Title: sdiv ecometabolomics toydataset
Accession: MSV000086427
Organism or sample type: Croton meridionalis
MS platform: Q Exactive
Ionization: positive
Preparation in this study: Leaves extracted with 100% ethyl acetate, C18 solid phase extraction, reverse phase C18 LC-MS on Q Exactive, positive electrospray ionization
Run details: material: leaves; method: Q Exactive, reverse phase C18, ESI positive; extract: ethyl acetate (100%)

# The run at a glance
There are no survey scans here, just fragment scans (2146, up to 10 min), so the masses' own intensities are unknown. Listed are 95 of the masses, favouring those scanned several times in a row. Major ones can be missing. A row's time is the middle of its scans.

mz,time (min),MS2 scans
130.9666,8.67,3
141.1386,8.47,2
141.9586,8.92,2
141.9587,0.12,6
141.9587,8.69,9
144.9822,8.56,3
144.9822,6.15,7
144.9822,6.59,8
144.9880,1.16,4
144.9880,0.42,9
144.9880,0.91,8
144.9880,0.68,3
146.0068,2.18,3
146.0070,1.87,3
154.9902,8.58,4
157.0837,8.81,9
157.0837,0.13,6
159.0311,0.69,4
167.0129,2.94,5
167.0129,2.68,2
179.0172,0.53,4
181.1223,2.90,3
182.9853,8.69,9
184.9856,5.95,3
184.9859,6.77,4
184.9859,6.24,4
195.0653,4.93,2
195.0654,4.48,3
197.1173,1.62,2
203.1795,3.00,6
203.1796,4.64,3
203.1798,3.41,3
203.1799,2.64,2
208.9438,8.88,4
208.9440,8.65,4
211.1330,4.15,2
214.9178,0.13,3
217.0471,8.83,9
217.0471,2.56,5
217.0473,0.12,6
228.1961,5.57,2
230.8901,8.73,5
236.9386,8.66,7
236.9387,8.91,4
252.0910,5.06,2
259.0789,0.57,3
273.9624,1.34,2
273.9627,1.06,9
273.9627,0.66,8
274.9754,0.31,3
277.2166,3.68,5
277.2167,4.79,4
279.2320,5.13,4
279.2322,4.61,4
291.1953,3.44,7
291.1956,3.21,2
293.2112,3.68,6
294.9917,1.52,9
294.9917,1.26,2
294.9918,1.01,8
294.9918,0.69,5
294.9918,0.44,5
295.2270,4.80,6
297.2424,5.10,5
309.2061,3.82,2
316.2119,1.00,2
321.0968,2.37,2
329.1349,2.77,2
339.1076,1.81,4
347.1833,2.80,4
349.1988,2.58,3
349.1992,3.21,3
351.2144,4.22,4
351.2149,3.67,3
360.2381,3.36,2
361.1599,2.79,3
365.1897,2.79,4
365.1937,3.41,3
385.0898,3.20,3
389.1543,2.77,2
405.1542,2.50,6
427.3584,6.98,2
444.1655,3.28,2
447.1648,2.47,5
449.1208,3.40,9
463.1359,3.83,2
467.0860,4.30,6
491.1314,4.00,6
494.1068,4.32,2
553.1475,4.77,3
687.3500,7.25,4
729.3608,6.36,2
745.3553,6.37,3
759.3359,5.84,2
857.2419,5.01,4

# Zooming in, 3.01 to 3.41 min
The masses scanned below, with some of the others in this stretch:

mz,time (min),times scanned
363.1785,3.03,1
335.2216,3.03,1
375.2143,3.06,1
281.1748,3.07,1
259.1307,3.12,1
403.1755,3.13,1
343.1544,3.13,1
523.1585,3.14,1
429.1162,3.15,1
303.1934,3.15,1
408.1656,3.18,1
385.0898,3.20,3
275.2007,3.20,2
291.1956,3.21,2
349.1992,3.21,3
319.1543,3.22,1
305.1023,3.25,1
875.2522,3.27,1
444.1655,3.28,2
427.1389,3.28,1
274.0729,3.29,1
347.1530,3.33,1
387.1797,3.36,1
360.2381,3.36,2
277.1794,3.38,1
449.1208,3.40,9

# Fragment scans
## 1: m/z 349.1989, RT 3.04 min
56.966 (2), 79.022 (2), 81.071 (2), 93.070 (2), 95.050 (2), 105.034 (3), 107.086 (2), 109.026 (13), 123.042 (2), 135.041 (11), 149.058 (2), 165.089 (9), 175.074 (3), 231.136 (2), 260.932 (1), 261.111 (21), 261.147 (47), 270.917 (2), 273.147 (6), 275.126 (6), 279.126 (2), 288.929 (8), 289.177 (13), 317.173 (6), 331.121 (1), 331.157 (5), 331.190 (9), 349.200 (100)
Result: Ion formula probably C18H30NaO5+.
Peak assignments: 81.071: C6H9+ | 95.050: C6H7O+ | 105.034: C7H5O+ | 109.026: C4H6NaO2+ | 123.042: C5H8NaO2+ | 135.041: C6H8NaO2+ | 149.058: C7H10NaO2+ | 165.089: C8H14NaO2+ | 175.074: C9H12NaO2+ | 261.111: C13H18NaO4+ loss of C5H12O | 261.147: C14H22NaO3+ loss of C4H8O2 | 273.147: C15H22NaO3+ loss of C3H8O2 | 275.126: C14H20NaO4+ loss of C4H10O | 317.173: C17H26NaO4+ loss of CH4O | 331.190: C18H28NaO4+ loss of H2O | 349.200: C18H30NaO5+ precursor

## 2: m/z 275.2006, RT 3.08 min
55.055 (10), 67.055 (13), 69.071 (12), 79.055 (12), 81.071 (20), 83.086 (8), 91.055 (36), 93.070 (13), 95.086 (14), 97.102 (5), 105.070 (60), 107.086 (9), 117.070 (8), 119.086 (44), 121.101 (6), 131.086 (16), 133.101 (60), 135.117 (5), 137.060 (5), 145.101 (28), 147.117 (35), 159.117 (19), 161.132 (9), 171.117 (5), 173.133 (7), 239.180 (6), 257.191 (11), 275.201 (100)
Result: Ion formula C18H27O2+; adduct and structure open. Class: Fatty Acyls.
Peak assignments: 55.055: C4H7+ | 67.055: C5H7+ | 69.071: C5H9+ | 79.055: C6H7+ | 81.071: C6H9+ | 83.086: C6H11+ | 91.055: C7H7+ | 93.070: C7H9+ | 95.086: C7H11+ | 97.102: C7H13+ | 105.070: C8H9+ | 107.086: C8H11+ | 117.070: C9H9+ | 119.086: C9H11+ | 121.101: C9H13+ | 131.086: C10H11+ | 133.101: C10H13+ | 135.117: C10H15+ | 137.060: C8H9O2+ | 145.101: C11H13+ | 147.117: C11H15+ | 159.117: C12H15+ | 161.132: C12H17+ | 171.117: C13H15+ | 173.133: C13H17+ | 239.180: C18H23+ loss of 2 H2O | 257.191: C18H25O+ loss of H2O | 275.201: C18H27O2+ precursor

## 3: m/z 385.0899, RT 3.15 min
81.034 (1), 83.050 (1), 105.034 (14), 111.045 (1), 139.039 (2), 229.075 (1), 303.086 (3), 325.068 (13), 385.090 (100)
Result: C18H18NaO8+; most likely C18H18O8 as [M+Na]+. No structure assigned. Class: Benzene and substituted derivatives.
Chance of each structure for C18H18O8 [M+Na]+: Crotepoxide, CC(=O)OC1C2OC2C2OC2(COC(=O)c2ccccc2)C1OC(C)=O: 33% | CC(=O)OC1C=CC(=O)OC1C(COC(=O)c1ccccc1)OC(C)=O: 10% | CC(=O)OCC(OC(C)=O)C1OC(=O)C=CC1OC(=O)c1ccccc1: 5% | C#CC1(O)C(COC(=O)c2ccccc2)OC(OC(C)=O)C1OC(C)=O: 4% | other: 48%
Peak assignments: 81.034: C5H5O+ | 105.034: C7H5O+ | 111.045: C6H7O2+ | 139.039: C7H7O3+ | 325.068: C16H14NaO6+ loss of C2H4O2 | 385.090: C18H18NaO8+ precursor

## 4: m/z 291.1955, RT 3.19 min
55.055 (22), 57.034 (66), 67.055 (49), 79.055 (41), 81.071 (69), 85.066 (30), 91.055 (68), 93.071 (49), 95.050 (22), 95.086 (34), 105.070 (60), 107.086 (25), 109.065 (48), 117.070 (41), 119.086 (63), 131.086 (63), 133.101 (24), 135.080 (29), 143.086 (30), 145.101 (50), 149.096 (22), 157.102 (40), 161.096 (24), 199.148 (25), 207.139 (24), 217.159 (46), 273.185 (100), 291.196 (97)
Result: Ion formula C18H27O3+; adduct and structure open.
Peak assignments: 55.055: C4H7+ | 57.034: C3H5O+ | 67.055: C5H7+ | 79.055: C6H7+ | 81.071: C6H9+ | 85.066: C5H9O+ | 91.055: C7H7+ | 93.071: C7H9+ | 95.050: C6H7O+ | 95.086: C7H11+ | 105.070: C8H9+ | 107.086: C8H11+ | 109.065: C7H9O+ | 117.070: C9H9+ | 119.086: C9H11+ | 131.086: C10H11+ | 133.101: C10H13+ | 135.080: C9H11O+ | 143.086: C11H11+ | 145.101: C11H13+ | 149.096: C10H13O+ | 157.102: C12H13+ | 161.096: C11H13O+ | 199.148: C15H19+ loss of C3H8O3 | 207.139: C13H19O2+ loss of C5H8O | 217.159: C15H21O+ loss of C3H6O2 | 273.185: C18H25O2+ loss of H2O | 291.196: C18H27O3+ precursor

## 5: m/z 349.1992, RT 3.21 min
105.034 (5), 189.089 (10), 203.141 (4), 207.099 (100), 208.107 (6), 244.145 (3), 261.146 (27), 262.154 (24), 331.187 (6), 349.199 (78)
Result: C18H30NaO5+; most likely C18H30O5 as [M+Na]+. No structure assigned.
Peak assignments: 105.034: C7H5O+ | 189.089: C10H14NaO2+ | 207.099: C10H16NaO3+ | 261.146: C14H22NaO3+ loss of C4H8O2 | 349.199: C18H30NaO5+ precursor

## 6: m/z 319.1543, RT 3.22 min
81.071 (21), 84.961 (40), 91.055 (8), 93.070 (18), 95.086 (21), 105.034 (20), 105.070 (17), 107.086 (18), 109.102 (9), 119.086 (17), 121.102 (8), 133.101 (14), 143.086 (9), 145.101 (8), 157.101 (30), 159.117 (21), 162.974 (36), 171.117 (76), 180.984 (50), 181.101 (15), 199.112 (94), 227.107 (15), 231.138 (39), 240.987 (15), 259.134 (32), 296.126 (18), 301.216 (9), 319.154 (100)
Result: Ion formula C18H23O5+; adduct and structure open.
Peak assignments: 81.071: C6H9+ | 91.055: C7H7+ | 93.070: C7H9+ | 95.086: C7H11+ | 105.034: C7H5O+ | 105.070: C8H9+ | 107.086: C8H11+ | 109.102: C8H13+ | 119.086: C9H11+ | 121.102: C9H13+ | 133.101: C10H13+ | 143.086: C11H11+ | 145.101: C11H13+ | 157.101: C12H13+ | 159.117: C12H15+ | 171.117: C13H15+ | 181.101: C14H13+ | 199.112: C14H15O+ | 227.107: C15H15O2+ loss of C3H8O3 | 231.138: C15H19O2+ loss of C3H4O3 | 259.134: C16H19O3+ loss of C2H4O2 | 319.154: C18H23O5+ precursor

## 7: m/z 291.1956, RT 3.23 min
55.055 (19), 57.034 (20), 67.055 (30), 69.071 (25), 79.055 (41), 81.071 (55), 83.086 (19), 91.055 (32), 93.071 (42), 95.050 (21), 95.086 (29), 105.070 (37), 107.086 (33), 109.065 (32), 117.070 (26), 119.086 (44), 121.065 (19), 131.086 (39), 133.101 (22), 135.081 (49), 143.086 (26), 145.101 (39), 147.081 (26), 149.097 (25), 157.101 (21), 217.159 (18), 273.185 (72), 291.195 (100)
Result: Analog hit: FA 18:3;O2 | [M+H-H2O]+ | delta -2.0157 | -H2. That gives C18H27O3+. The scaffold is a hypothesis.
Peak assignments: 55.055: C4H7+ | 57.034: C3H5O+ | 67.055: C5H7+ | 69.071: C5H9+ | 79.055: C6H7+ | 81.071: C6H9+ | 83.086: C6H11+ | 91.055: C7H7+ | 93.071: C7H9+ | 95.050: C6H7O+ | 95.086: C7H11+ | 105.070: C8H9+ | 107.086: C8H11+ | 109.065: C7H9O+ | 117.070: C9H9+ | 119.086: C9H11+ | 121.065: C8H9O+ | 131.086: C10H11+ | 133.101: C10H13+ | 135.081: C9H11O+ | 143.086: C11H11+ | 145.101: C11H13+ | 147.081: C10H11O+ | 149.097: C10H13O+ | 157.101: C12H13+ | 273.185: C18H25O2+ loss of H2O | 291.195: C18H27O3+ precursor

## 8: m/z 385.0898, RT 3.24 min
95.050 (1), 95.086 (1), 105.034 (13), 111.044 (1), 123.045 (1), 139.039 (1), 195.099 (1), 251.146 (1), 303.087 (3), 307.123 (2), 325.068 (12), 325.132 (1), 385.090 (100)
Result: C18H18NaO8+; most likely C18H18O8 as [M+Na]+. No structure assigned. Class: Benzene and substituted derivatives.
Chance of each structure for C18H18O8 [M+Na]+: Crotepoxide, CC(=O)OC1C2OC2C2OC2(COC(=O)c2ccccc2)C1OC(C)=O: 33% | CC(=O)OC1C=CC(=O)OC1C(COC(=O)c1ccccc1)OC(C)=O: 10% | CC(=O)OCC(OC(C)=O)C1OC(=O)C=CC1OC(=O)c1ccccc1: 5% | C#CC1(O)C(COC(=O)c2ccccc2)OC(OC(C)=O)C1OC(C)=O: 4% | other: 48%
Peak assignments: 95.050: C6H7O+ | 95.086: C7H11+ | 105.034: C7H5O+ | 111.044: C6H7O2+ | 123.045: C7H7O2+ | 139.039: C7H7O3+ | 325.068: C16H14NaO6+ loss of C2H4O2 | 385.090: C18H18NaO8+ precursor

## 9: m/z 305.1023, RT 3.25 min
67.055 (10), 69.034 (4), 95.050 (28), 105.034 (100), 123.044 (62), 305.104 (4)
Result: Ion formula C16H17O6+; adduct and structure open. Class: Benzene and substituted derivatives.
Chance of each structure: cleistodiendiol, CC(=O)OC1C=CC(O)C(O)C1=COC(=O)c1ccccc1 as [M+H]+: 8% | CC(=O)OC1C=CC(O)C(O)C1(O)COC(=O)c1ccccc1 as [M+H-H2O]+: 3% | CC(=O)OC1C=CC(O)C(O)(COC(=O)c2ccccc2)C1O as [M+H-H2O]+: 3% | other: 86%
Peak assignments: 67.055: C5H7+ | 69.034: C4H5O+ | 95.050: C6H7O+ | 105.034: C7H5O+ | 123.044: C7H7O2+ | 305.104: C16H17O6+ precursor

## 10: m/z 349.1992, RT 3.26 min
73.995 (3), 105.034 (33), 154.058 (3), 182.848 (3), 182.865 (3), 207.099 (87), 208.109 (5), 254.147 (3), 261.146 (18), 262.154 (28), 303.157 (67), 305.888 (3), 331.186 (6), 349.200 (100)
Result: C18H30NaO5+; most likely C18H30O5 as [M+Na]+. No structure assigned.
Peak assignments: 105.034: C7H5O+ | 207.099: C10H16NaO3+ | 261.146: C14H22NaO3+ loss of C4H8O2 | 303.157: C16H24NaO4+ loss of C2H6O | 349.200: C18H30NaO5+ precursor

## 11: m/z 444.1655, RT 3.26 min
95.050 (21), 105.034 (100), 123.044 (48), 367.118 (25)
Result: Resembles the [M+NH4]+ spectrum of (5-benzoyloxy-4,6-dihydroxy-3-methoxycyclohexen-1-yl)methyl benzoate (COC1C=C(COC(=O)c2ccccc2)C(O)C(OC(=O)c2ccccc2)C1O, m/z 416.1704); the precursor differs by +CO. That gives C23H22O8 ([M+NH4]+). The link is tentative.
Peak assignments: 95.050: C6H7O+ | 105.034: C7H5O+ | 123.044: C7H7O2+ | 367.118: C21H19O6+ loss of C2H7NO2

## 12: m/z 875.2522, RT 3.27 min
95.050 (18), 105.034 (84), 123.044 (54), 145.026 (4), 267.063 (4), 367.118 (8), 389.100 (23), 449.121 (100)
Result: Appears at about the same time as scan 11, and together they fit one molecule, C23H22O8, as [M+NH4]+ there and [2M+Na]+ here. So this ion is probably C46H44NaO16+.
Peak assignments: 95.050: C6H7O+ | 105.034: C7H5O+ | 123.044: C7H7O2+ | 145.026: C7H6NaO2+ | 389.100: C21H18NaO6+

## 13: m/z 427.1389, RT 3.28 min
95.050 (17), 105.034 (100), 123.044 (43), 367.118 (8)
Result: Appears at about the same time as scan 11, and together they fit one molecule, C23H22O8, as [M+NH4]+ there and [M+H]+ here. So this ion is probably C23H23O8+.
Peak assignments: 95.050: C6H7O+ | 105.034: C7H5O+ | 123.044: C7H7O2+ | 367.118: C21H19O6+ loss of C2H4O2

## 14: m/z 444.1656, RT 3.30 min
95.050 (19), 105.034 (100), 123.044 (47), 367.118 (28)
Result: Ion formula C23H26NO8+; adduct and structure open. Class: Benzene and substituted derivatives.
Peak assignments: 95.050: C6H7O+ | 105.034: C7H5O+ | 123.044: C7H7O2+ | 367.118: C21H19O6+ loss of C2H7NO2

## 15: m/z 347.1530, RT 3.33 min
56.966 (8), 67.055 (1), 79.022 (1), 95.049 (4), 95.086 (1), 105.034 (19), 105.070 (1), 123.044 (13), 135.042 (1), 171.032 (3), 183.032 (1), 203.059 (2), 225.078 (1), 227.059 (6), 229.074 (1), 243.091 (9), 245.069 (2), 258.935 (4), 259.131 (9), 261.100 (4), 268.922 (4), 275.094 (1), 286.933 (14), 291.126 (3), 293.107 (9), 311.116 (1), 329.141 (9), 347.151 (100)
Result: Fragments with one fitting formula: 105.070 C8H9+, 95.086 C7H11+, 67.055 C5H7+.

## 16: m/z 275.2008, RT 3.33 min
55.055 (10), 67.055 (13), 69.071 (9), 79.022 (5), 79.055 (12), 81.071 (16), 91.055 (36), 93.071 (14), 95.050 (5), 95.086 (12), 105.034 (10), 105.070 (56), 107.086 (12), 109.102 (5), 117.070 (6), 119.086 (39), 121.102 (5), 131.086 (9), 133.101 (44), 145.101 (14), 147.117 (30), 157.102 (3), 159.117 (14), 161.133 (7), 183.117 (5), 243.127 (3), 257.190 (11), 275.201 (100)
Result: Ion formula C18H27O2+; adduct and structure open. Class: Fatty Acyls.
Peak assignments: 55.055: C4H7+ | 67.055: C5H7+ | 69.071: C5H9+ | 79.055: C6H7+ | 81.071: C6H9+ | 91.055: C7H7+ | 93.071: C7H9+ | 95.050: C6H7O+ | 95.086: C7H11+ | 105.034: C7H5O+ | 105.070: C8H9+ | 107.086: C8H11+ | 109.102: C8H13+ | 117.070: C9H9+ | 119.086: C9H11+ | 121.102: C9H13+ | 131.086: C10H11+ | 133.101: C10H13+ | 145.101: C11H13+ | 147.117: C11H15+ | 157.102: C12H13+ | 159.117: C12H15+ | 161.133: C12H17+ | 257.190: C18H25O+ loss of H2O | 275.201: C18H27O2+ precursor

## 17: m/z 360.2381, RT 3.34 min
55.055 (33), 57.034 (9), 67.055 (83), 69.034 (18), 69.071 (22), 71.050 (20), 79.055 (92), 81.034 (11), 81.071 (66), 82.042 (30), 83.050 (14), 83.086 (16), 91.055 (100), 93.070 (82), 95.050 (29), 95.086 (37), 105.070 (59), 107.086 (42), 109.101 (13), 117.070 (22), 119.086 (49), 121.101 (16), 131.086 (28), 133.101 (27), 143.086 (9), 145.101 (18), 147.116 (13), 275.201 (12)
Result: C18H34NO6+; most likely C18H30O6 as [M+NH4]+. No structure assigned.
Peak assignments: 55.055: C4H7+ | 57.034: C3H5O+ | 67.055: C5H7+ | 69.034: C4H5O+ | 69.071: C5H9+ | 71.050: C4H7O+ | 79.055: C6H7+ | 81.034: C5H5O+ | 81.071: C6H9+ | 83.050: C5H7O+ | 83.086: C6H11+ | 91.055: C7H7+ | 93.070: C7H9+ | 95.050: C6H7O+ | 95.086: C7H11+ | 105.070: C8H9+ | 107.086: C8H11+ | 109.101: C8H13+ | 117.070: C9H9+ | 119.086: C9H11+ | 121.101: C9H13+ | 131.086: C10H11+ | 133.101: C10H13+ | 143.086: C11H11+ | 145.101: C11H13+ | 147.116: C11H15+

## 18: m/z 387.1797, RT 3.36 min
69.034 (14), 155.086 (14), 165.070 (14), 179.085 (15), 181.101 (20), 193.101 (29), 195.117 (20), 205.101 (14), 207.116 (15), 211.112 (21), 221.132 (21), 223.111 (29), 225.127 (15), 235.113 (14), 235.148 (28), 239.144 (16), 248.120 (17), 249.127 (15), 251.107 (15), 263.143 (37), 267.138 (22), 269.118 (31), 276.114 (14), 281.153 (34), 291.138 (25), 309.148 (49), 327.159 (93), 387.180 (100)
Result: C22H27O6+; most likely C22H26O6 as [M+H]+. No structure assigned.
Chance of each structure for C22H26O6 [M+H]+: C=C1CCC2(C)C3=C(C(=O)C4(CC4C)C(O)C3=O)C(OC(C)=O)C(O)C2C1=C: 21% | other: 79%
Peak assignments: 69.034: C4H5O+ | 155.086: C12H11+ | 165.070: C13H9+ | 193.101: C15H13+ | 195.117: C15H15+ | 205.101: C16H13+ | 211.112: C15H15O+ | 235.113: C17H15O+ | 235.148: C18H19+ | 239.144: C17H19O+ | 248.120: C18H16O+• | 251.107: C17H15O2+ | 263.143: C19H19O+ | 267.138: C18H19O2+ | 269.118: C17H17O3+ | 276.114: C19H16O2+• | 291.138: C20H19O2+ | 309.148: C20H21O3+ loss of C2H6O3 | 327.159: C20H23O4+ loss of C2H4O2 | 387.180: C22H27O6+ precursor

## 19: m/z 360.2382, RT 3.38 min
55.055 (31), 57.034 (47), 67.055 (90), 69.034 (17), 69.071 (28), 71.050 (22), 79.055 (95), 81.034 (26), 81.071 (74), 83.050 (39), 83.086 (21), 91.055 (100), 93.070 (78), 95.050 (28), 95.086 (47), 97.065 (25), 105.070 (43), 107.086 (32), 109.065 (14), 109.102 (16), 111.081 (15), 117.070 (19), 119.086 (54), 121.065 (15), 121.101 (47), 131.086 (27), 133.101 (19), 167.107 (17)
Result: C18H34NO6+; most likely C18H30O6 as [M+NH4]+. No structure assigned.
Peak assignments: 55.055: C4H7+ | 57.034: C3H5O+ | 67.055: C5H7+ | 69.034: C4H5O+ | 69.071: C5H9+ | 71.050: C4H7O+ | 79.055: C6H7+ | 81.034: C5H5O+ | 81.071: C6H9+ | 83.050: C5H7O+ | 83.086: C6H11+ | 91.055: C7H7+ | 93.070: C7H9+ | 95.050: C6H7O+ | 95.086: C7H11+ | 97.065: C6H9O+ | 105.070: C8H9+ | 107.086: C8H11+ | 109.065: C7H9O+ | 109.102: C8H13+ | 111.081: C7H11O+ | 117.070: C9H9+ | 119.086: C9H11+ | 121.065: C8H9O+ | 121.101: C9H13+ | 131.086: C10H11+ | 133.101: C10H13+ | 167.107: C10H15O2+

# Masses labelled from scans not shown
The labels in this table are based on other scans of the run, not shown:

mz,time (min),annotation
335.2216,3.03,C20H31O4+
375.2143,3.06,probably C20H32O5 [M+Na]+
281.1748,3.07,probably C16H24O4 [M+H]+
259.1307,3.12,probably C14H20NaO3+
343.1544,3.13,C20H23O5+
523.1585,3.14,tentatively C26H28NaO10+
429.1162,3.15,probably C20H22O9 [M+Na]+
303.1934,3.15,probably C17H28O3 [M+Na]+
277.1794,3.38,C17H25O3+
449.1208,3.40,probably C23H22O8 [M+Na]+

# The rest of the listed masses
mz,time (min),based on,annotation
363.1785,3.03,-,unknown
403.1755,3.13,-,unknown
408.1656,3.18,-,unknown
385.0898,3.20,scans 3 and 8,probably C18H18O8 [M+Na]+
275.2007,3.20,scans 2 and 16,C18H27O2+
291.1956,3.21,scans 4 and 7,C18H27O3+
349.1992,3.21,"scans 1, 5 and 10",probably C18H30O5 [M+Na]+
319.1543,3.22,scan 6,C18H23O5+
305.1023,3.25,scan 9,C16H17O6+
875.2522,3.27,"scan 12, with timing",probably [2M+Na]+ of the molecule that gives 444.1655 (C23H22O8)
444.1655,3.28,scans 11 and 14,probably C23H22O8 [M+NH4]+
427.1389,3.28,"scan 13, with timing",probably [M+H]+ of the molecule that gives 444.1655 (C23H22O8)
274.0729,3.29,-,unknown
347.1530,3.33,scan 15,unknown
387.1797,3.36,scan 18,probably C22H26O6 [M+H]+
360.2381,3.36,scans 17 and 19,probably C18H30O6 [M+NH4]+

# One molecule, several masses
- At 3.28 min, 3 masses probably come from one molecule, C23H22O8: 444.1655 [M+NH4]+, 427.1389 [M+H]+ and 875.2522 [2M+Na]+.